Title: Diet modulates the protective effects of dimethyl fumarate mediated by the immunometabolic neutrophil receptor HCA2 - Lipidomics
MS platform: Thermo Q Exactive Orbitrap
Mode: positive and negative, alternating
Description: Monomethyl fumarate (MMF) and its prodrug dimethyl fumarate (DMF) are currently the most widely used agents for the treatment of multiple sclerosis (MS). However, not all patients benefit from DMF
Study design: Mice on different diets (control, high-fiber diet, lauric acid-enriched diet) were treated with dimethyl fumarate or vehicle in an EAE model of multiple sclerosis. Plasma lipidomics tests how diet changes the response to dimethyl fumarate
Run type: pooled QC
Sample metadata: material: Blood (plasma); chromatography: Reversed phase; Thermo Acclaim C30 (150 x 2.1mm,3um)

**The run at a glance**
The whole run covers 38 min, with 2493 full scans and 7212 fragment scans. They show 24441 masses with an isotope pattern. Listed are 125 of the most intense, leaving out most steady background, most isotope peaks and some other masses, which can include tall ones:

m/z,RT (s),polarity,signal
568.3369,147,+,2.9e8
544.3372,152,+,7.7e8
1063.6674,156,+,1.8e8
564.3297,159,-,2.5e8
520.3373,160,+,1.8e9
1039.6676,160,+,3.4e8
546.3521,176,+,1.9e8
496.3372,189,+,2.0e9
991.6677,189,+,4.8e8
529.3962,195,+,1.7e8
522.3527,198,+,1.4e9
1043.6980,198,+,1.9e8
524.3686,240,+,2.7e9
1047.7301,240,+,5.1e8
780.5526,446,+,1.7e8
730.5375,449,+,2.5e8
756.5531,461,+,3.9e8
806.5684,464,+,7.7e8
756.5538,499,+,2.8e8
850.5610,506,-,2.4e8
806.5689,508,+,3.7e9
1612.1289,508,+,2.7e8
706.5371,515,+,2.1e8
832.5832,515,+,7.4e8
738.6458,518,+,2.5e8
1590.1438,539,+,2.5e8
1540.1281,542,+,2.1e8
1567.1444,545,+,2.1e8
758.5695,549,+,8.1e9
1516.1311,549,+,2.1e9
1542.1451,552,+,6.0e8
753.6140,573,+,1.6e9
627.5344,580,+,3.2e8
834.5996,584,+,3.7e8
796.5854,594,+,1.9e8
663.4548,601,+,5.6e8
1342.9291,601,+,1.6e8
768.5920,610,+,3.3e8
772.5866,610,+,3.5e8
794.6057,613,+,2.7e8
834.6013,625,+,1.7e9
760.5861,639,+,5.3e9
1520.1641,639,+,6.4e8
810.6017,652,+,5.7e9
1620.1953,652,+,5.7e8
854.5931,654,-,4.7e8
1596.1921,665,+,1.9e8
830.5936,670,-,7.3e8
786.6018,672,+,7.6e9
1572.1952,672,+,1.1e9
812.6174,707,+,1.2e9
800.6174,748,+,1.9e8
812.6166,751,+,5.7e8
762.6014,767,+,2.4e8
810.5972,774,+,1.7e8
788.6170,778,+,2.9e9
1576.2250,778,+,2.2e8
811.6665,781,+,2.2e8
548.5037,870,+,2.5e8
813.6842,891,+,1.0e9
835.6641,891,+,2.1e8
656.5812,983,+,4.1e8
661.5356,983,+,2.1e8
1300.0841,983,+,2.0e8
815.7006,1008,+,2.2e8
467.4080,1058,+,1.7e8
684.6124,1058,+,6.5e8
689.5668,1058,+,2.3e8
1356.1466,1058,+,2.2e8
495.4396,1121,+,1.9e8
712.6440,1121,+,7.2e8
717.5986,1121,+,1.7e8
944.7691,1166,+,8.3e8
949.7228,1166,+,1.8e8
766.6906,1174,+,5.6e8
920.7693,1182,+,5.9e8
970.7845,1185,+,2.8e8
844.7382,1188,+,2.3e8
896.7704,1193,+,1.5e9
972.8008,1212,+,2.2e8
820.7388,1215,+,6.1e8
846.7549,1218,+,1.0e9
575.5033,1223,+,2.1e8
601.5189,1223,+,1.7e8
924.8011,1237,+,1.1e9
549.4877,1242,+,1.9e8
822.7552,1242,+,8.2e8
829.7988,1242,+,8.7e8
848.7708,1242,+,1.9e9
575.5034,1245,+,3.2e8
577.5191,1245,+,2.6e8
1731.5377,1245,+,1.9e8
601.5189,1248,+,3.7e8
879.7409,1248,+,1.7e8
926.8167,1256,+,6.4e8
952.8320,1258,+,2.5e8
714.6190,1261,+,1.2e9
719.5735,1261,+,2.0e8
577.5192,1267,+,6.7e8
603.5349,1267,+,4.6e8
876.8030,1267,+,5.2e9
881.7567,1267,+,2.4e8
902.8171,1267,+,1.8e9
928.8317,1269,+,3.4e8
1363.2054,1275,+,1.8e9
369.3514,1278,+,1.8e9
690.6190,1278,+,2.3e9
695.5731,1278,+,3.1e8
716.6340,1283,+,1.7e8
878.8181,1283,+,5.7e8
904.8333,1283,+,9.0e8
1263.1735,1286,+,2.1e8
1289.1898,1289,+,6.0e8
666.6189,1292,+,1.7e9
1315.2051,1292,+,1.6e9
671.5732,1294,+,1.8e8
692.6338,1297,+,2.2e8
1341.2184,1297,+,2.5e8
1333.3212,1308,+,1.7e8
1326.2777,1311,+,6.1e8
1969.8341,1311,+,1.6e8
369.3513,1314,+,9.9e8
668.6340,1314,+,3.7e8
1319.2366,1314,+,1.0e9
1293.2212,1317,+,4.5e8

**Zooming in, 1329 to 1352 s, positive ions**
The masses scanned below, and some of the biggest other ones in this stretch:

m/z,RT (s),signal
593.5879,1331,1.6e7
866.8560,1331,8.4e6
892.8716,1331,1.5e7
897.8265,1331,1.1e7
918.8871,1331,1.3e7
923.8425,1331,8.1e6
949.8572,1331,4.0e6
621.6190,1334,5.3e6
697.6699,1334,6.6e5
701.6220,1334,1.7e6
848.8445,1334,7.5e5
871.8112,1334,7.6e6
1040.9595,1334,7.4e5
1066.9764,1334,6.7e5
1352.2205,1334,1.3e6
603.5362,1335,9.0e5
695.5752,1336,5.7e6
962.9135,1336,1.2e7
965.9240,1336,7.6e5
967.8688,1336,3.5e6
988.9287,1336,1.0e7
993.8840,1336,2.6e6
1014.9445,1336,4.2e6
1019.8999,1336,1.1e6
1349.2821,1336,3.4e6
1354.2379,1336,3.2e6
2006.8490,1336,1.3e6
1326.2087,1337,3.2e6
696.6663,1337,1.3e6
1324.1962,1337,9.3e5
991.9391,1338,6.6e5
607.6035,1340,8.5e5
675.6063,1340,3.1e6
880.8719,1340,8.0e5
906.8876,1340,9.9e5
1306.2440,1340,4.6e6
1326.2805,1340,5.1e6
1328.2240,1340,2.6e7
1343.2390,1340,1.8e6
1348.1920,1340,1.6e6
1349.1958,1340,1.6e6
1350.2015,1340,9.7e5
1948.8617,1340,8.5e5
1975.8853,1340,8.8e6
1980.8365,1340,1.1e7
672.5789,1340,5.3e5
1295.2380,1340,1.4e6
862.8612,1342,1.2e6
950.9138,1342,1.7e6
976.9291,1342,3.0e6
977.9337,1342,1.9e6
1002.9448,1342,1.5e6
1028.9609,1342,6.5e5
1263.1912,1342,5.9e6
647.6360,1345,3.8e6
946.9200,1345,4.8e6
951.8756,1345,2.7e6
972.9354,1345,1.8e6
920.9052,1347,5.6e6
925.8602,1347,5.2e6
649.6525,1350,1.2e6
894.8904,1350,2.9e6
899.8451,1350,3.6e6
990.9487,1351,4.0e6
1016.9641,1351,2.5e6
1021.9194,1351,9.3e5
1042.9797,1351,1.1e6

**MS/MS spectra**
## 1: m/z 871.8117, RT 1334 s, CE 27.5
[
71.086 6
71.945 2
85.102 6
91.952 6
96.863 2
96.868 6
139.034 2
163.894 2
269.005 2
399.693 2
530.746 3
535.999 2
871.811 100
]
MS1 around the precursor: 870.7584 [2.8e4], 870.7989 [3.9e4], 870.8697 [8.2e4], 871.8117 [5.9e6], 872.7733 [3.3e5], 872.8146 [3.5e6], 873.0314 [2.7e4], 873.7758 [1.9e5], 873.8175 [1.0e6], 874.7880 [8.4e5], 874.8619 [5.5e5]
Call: Tentative composition C55H108NaO5+. This scan alone may not settle the call.

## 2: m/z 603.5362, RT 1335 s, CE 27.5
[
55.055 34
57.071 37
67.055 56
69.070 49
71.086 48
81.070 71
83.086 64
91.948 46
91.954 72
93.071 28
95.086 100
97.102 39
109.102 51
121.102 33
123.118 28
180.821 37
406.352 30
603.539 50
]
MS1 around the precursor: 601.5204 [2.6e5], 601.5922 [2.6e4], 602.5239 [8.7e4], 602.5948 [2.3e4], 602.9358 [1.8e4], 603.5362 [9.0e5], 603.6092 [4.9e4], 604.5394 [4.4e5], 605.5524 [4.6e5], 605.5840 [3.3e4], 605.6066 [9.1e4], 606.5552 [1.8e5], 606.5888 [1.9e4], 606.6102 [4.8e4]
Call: Ion C39H71O4+, likely [M+H-H2O]+ of C39H72O5; structure open. Confidence 0.78.
Peak formulas, by exact mass:
55.055 = C4H7+
57.071 = C4H9+
67.055 = C5H7+
69.070 = C5H9+
71.086 = C5H11+
81.070 = C6H9+
83.086 = C6H11+
93.071 = C7H9+
95.086 = C7H11+
97.102 = C7H13+
109.102 = C8H13+
121.102 = C9H13+
123.118 = C9H15+
603.539 = precursor

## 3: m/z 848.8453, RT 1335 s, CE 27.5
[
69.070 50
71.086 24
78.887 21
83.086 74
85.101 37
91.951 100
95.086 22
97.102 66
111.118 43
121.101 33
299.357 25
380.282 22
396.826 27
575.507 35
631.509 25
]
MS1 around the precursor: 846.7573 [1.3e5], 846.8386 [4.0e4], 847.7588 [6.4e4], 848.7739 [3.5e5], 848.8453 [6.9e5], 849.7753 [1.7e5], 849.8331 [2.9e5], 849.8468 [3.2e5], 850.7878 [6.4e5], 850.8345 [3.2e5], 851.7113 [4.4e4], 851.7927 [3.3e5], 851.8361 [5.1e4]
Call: Tentative composition C55H110NO4+. This ion alone may not settle the call. Confidence 0.55.
Peak formulas, by exact mass:
69.070 = C5H9+
71.086 = C5H11+
83.086 = C6H11+
85.101 = C6H13+
95.086 = C7H11+
97.102 = C7H13+
111.118 = C8H15+
121.101 = C9H13+

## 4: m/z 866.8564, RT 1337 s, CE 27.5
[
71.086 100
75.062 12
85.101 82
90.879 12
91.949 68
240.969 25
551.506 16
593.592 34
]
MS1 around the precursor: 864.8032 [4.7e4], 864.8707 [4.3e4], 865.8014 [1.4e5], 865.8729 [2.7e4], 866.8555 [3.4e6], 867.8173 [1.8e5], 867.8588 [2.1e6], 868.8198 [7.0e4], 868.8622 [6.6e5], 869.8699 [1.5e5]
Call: Ion C55H112NO5+, likely [M+NH4]+ of C55H108O5; structure open. Confidence 0.75.
Peak formulas, by exact mass:
71.086 = C5H11+
85.101 = C6H13+
593.592 = C39H77O3+

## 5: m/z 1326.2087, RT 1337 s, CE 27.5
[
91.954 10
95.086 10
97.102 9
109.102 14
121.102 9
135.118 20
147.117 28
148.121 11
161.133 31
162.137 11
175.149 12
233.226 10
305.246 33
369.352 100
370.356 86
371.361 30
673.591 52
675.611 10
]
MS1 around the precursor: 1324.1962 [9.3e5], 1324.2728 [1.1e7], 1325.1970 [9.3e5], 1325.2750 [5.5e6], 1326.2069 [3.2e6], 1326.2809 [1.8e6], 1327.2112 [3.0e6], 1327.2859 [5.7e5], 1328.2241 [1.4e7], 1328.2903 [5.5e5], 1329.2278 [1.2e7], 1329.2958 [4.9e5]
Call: Fragments with one fitting formula: 161.133 C12H17+, 147.117 C11H15+, 135.118 C10H15+, 121.102 C9H13+, 109.102 C8H13+, 97.102 C7H13+, 95.086 C7H11+.

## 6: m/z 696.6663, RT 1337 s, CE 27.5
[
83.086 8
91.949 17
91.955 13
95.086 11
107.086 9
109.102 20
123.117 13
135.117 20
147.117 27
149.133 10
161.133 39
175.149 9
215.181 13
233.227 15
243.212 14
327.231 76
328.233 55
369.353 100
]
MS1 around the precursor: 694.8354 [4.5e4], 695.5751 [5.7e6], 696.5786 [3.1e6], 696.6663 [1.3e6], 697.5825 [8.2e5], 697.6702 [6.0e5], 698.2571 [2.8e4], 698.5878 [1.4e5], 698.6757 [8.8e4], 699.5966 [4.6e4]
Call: A weak lead: CE 20:1, C47H82O2, [M+NH4]+. Confidence 0.50. The spectrum may be mixed.
Peak formulas, by exact mass:
83.086 = C6H11+
95.086 = C7H11+
107.086 = C8H11+
109.102 = C8H13+
123.117 = C9H15+
135.117 = C10H15+
147.117 = C11H15+
149.133 = C11H17+
161.133 = C12H17+
175.149 = C13H19+
215.181 = C16H23+
233.227 = C17H29+
243.212 = C18H27+
369.353 = C27H45+

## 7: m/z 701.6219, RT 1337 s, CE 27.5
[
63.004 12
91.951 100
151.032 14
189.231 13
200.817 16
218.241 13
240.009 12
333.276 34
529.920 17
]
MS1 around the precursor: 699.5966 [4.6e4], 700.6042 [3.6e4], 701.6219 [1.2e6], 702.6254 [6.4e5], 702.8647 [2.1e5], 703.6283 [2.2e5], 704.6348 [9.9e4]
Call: The ion is C47H82NaO2+. This ion alone may not settle the call. Some main peaks are unassigned, so the spectrum may be mixed.

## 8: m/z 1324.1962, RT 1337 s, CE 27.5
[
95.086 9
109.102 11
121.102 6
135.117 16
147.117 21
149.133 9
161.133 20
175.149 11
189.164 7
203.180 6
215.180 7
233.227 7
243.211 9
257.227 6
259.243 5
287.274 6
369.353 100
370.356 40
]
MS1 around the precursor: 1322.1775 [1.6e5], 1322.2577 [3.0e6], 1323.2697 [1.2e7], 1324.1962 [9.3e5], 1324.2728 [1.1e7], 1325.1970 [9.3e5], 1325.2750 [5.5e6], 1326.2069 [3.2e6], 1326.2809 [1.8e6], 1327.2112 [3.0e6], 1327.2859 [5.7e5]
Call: Fragments with one fitting formula: 161.133 C12H17+, 149.133 C11H17+, 147.117 C11H15+, 135.117 C10H15+, 121.102 C9H13+, 109.102 C8H13+, 95.086 C7H11+. The spectrum may be mixed.

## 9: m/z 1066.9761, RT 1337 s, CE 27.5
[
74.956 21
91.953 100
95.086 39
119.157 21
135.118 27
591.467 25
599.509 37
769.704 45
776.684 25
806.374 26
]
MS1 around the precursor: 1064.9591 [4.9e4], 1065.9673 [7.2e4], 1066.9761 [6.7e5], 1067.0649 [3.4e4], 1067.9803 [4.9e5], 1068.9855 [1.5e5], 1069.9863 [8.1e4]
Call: Tentative composition C69H128NO6+.

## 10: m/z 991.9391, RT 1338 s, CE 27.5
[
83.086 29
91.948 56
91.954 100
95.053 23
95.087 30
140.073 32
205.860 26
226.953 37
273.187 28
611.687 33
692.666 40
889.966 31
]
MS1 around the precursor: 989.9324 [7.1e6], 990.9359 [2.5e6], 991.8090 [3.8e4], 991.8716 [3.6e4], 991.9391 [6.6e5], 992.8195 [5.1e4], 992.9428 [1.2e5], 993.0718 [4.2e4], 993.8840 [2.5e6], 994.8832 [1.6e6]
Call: The ion is C62H123N2O6+. This ion alone may not settle the call. Some main peaks are unassigned, so the spectrum may be mixed.

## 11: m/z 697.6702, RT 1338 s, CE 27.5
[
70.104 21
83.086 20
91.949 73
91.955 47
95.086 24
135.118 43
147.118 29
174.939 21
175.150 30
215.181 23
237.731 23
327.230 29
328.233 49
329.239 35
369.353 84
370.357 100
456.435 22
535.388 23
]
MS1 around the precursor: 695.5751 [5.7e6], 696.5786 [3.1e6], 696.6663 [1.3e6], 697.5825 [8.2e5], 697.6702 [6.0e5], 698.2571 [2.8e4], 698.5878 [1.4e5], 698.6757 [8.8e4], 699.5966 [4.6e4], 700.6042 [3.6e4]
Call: Tentative composition C47H86NO2+. What was isolated is the M+1 isotope of that ion. The spectrum may be mixed.

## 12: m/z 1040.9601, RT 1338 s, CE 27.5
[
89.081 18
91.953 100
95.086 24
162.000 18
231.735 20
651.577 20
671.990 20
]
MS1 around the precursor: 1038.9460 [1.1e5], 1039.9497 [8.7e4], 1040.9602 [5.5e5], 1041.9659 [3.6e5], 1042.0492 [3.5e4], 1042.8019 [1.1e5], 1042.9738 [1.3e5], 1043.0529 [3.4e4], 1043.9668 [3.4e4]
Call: Tentative composition C67H126NO6+. Some main peaks are unassigned, so the spectrum may be mixed.

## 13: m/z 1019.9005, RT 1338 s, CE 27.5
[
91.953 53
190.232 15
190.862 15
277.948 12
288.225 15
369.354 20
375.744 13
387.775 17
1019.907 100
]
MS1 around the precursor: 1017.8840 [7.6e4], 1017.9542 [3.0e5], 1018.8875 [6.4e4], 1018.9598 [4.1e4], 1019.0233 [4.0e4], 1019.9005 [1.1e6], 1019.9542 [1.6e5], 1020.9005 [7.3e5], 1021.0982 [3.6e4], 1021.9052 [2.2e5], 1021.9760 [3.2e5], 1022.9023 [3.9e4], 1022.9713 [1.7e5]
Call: The ion is C65H120NaO6+. This ion alone may not settle the call. Some main peaks are unassigned, so the spectrum may be mixed.

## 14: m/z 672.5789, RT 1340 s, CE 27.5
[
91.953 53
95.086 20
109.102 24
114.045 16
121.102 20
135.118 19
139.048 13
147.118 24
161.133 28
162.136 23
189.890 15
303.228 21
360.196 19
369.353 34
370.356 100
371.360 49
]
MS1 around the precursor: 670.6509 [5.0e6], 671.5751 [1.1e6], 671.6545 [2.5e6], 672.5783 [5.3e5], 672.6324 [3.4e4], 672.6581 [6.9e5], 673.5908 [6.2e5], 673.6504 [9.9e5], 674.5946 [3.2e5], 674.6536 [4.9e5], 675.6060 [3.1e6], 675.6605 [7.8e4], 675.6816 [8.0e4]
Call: A weak lead: CE 18:2, C45H76O2, [M+Na]+. What was isolated is the M+1 isotope of that ion. Confidence 0.62. The spectrum may be mixed.

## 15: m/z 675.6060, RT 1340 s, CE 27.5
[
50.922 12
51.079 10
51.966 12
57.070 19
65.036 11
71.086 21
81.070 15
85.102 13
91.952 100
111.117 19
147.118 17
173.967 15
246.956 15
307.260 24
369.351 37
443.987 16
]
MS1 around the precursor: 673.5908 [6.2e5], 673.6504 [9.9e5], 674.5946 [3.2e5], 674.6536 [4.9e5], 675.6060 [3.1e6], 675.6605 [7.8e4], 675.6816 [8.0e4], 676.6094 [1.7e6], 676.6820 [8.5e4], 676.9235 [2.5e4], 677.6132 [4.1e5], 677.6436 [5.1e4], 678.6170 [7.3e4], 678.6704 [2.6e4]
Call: Tentative composition C47H79O2+. This scan alone may not settle the call. Some main peaks are unassigned, so the spectrum may be mixed.

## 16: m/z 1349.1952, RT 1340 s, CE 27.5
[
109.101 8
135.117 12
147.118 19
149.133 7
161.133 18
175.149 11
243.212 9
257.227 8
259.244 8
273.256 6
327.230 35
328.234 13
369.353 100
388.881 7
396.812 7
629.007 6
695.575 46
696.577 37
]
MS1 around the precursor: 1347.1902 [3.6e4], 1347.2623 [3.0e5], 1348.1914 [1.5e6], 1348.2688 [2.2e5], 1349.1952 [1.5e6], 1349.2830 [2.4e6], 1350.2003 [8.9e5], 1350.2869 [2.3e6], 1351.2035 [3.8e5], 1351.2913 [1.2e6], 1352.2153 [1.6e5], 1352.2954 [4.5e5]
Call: Fragments with one fitting formula: 161.133 C12H17+, 149.133 C11H17+, 147.118 C11H15+, 135.117 C10H15+, 109.101 C8H13+. The spectrum may be mixed.

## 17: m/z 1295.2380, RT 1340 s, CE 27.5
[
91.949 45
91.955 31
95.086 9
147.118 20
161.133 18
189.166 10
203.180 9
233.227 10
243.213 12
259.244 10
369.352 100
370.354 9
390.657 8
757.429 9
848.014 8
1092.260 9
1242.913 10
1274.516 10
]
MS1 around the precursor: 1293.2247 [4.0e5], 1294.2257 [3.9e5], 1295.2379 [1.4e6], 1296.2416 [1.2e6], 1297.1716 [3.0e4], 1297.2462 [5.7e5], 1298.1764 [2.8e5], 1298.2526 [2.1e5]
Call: Likely CCCCCCCCCCCCCCCCC(=O)OC1CCC2(C)C(=CCC3C2CCC2(C)C(C(C)CCCC(C)C)CCC32)C1 or a close isomer (C44H78O2, [2M+NH4]+). This ion alone may not settle the call. Confidence 0.84.
Peak formulas, by exact mass:
95.086 = C7H11+
147.118 = C11H15+
161.133 = C12H17+
203.180 = C15H23+
233.227 = C17H29+
243.213 = C18H27+
259.244 = C19H31+
369.352 = C27H45+

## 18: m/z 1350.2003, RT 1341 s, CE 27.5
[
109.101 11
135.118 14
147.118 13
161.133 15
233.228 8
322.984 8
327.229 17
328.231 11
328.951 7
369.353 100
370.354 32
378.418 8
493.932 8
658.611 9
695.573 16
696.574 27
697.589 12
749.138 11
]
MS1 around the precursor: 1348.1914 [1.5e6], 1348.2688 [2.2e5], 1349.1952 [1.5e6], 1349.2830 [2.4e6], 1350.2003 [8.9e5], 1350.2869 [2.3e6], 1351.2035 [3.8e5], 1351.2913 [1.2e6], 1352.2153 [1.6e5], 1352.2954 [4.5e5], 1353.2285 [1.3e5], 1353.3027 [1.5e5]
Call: A weak lead: CE 20:3, C47H78O2, [2M+H]+. This ion alone may not settle the call. Confidence 0.59. The spectrum may be mixed.
Peak formulas, by exact mass:
109.101 = C8H13+
135.118 = C10H15+
147.118 = C11H15+
161.133 = C12H17+
233.228 = C17H29+
369.353 = C27H45+

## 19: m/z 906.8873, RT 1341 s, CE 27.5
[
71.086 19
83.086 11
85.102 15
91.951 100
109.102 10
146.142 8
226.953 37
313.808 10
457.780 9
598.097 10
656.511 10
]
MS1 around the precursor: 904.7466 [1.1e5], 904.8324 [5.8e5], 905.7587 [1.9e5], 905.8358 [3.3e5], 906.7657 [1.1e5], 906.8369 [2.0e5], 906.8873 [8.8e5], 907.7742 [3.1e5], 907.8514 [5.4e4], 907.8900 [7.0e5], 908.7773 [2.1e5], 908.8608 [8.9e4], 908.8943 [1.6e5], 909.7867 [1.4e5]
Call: Fragments with one fitting formula: 146.142 C5H16N5+, 109.102 C8H13+, 85.102 C6H13+, 83.086 C6H11+, 71.086 C5H11+.

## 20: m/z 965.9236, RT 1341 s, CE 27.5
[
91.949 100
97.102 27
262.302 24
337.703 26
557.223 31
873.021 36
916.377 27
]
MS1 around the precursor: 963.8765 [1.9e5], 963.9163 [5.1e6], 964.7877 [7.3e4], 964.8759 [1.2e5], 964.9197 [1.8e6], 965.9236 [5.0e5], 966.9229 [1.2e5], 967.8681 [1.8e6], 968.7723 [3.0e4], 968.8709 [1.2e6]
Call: The ion is C60H121N2O6+. This ion alone may not settle the call. Some main peaks are unassigned, so the spectrum may be mixed.

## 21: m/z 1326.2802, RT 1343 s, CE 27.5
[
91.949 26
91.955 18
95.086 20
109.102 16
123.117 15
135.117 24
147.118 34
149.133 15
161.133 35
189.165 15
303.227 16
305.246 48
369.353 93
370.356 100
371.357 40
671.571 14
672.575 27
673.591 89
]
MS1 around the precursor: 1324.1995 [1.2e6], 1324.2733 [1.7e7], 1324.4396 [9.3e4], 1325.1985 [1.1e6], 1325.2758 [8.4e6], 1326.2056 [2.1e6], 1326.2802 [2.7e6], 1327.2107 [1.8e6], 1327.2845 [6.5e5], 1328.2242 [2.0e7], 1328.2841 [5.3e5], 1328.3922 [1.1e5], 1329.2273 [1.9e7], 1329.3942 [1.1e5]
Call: Fragments with one fitting formula: 161.133 C12H17+, 149.133 C11H17+, 147.118 C11H15+, 135.117 C10H15+, 123.117 C9H15+, 109.102 C8H13+, 95.086 C7H11+.

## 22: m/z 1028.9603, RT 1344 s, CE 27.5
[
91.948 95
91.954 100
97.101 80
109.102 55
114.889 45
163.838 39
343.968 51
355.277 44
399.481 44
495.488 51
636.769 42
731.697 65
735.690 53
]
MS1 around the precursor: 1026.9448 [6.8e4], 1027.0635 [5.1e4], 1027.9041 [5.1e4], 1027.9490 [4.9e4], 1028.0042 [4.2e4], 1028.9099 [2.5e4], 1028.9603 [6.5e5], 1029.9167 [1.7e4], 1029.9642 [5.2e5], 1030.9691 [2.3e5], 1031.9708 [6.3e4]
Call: Tentative composition C66H126NO6+. Some main peaks are unassigned, so the spectrum may be mixed.

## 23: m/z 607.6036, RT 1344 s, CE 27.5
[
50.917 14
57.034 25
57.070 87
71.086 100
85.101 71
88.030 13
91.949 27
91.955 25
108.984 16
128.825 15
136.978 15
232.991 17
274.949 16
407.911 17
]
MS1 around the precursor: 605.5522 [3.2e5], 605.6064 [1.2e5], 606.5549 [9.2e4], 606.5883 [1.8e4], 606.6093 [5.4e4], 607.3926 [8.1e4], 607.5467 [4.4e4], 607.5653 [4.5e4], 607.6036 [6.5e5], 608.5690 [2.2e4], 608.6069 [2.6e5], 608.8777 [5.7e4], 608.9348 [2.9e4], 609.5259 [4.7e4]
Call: Tentative formulas, best first: C40H79O3+, score 0.81. The first would be C40H78O3 as [M+H]+. Under C40H79O3+: fragments: 85.101 C6H13+, 71.086 C5H11+, 57.070 C4H9+, 57.034 C3H5O+.

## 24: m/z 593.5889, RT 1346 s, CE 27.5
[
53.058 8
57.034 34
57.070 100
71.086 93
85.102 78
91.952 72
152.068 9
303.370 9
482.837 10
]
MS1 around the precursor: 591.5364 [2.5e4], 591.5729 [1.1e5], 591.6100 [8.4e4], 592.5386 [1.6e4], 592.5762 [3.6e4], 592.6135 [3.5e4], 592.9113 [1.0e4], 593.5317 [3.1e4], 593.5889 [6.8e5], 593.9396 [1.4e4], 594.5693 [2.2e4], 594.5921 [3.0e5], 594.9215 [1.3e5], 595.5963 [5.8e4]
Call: Tentative formulas, best first: C39H77O3+, score 0.50. The first would be C39H76O3 as [M+H]+. Under C39H77O3+: fragment formulas: 85.102 C6H13+, 71.086 C5H11+, 57.070 C4H9+, 57.034 C3H5O+.

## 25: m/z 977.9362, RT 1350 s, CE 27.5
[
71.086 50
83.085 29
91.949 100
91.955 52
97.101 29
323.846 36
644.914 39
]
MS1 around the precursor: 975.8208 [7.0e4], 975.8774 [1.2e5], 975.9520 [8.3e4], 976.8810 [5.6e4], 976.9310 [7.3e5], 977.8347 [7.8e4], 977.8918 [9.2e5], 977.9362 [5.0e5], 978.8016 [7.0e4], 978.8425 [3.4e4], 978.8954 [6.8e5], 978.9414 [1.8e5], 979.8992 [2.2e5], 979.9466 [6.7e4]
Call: The ion is C62H122NO6+. What was isolated is the M+1 isotope of that ion. The spectrum may be mixed.

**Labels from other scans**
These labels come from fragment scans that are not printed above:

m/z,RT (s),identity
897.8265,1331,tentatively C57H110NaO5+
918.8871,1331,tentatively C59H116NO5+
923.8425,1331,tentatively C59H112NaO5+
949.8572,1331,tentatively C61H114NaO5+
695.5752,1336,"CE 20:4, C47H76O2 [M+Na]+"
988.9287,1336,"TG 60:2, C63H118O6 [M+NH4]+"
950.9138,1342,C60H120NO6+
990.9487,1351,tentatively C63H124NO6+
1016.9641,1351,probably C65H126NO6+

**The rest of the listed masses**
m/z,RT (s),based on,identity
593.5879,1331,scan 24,unknown
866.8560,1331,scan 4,probably C55H108O5 [M+NH4]+
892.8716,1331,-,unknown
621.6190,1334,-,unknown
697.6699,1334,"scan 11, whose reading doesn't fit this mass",unknown
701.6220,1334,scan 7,probably C47H82NaO2+ (the spectrum may be mixed)
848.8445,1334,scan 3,tentatively C55H110NO4+
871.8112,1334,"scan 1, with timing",probably [M+Na]+ of the molecule that gives 866.8560 (C55H108O5)
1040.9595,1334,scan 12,tentatively C67H126NO6+ (the spectrum may be mixed)
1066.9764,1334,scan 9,tentatively C69H128NO6+
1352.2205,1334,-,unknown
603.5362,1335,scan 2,probably C39H72O5 [M+H-H2O]+
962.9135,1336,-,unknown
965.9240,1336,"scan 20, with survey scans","probably an isotope peak of 962.9135, and not the ion that its scan alone suggests"
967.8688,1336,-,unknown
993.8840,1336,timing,probably [M+Na]+ of the molecule that gives 988.9287 (TG 60:2)
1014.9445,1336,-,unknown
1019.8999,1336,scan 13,probably C65H120NaO6+ (the spectrum may be mixed)
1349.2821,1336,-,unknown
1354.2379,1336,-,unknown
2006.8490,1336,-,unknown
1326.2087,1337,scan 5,unknown
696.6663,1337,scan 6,"tentatively CE 20:1, C47H82O2 [M+NH4]+ (the spectrum may be mixed)"
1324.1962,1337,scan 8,unknown
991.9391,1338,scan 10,probably C62H123N2O6+ (the spectrum may be mixed)
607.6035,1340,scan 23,unknown
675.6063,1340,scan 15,tentatively C47H79O2+ (the spectrum may be mixed)
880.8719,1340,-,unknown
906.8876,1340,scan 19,unknown
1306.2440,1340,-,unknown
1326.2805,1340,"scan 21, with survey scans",probably an isotope peak of 1323.2701
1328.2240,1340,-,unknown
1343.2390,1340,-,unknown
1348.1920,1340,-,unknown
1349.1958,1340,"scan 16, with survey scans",probably an isotope peak of 1348.1920
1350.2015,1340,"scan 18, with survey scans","probably an isotope peak of 1348.1920, and not the ion that its scan alone suggests"
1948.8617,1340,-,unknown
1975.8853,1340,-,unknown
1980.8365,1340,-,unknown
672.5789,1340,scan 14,perhaps an isotope peak of C45H76NaO2+
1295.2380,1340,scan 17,"likely CCCCCCCCCCCCCCCCC(=O)OC1CCC2(C)C(=CCC3C2CCC2(C)C(C(C)CCCC(C)C)CCC32)C1 or an isomer, C44H78O2 [2M+NH4]+, often an added standard"
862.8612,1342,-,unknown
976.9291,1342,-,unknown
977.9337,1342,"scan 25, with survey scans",probably an isotope peak of 976.9291
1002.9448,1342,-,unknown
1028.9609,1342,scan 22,tentatively C66H126NO6+ (the spectrum may be mixed)
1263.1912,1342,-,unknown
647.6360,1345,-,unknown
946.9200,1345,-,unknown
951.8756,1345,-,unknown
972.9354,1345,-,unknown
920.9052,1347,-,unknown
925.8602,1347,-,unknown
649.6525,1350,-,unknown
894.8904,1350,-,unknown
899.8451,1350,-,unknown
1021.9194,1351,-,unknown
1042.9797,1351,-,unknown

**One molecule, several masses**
- At 1331 s, 2 masses probably come from one molecule, C55H108O5: 866.8560 [M+NH4]+ and 871.8112 [M+Na]+.
- At 1336 s, 2 masses probably come from one molecule, TG 60:2 (C63H118O6): 988.9287 [M+NH4]+ and 993.8840 [M+Na]+.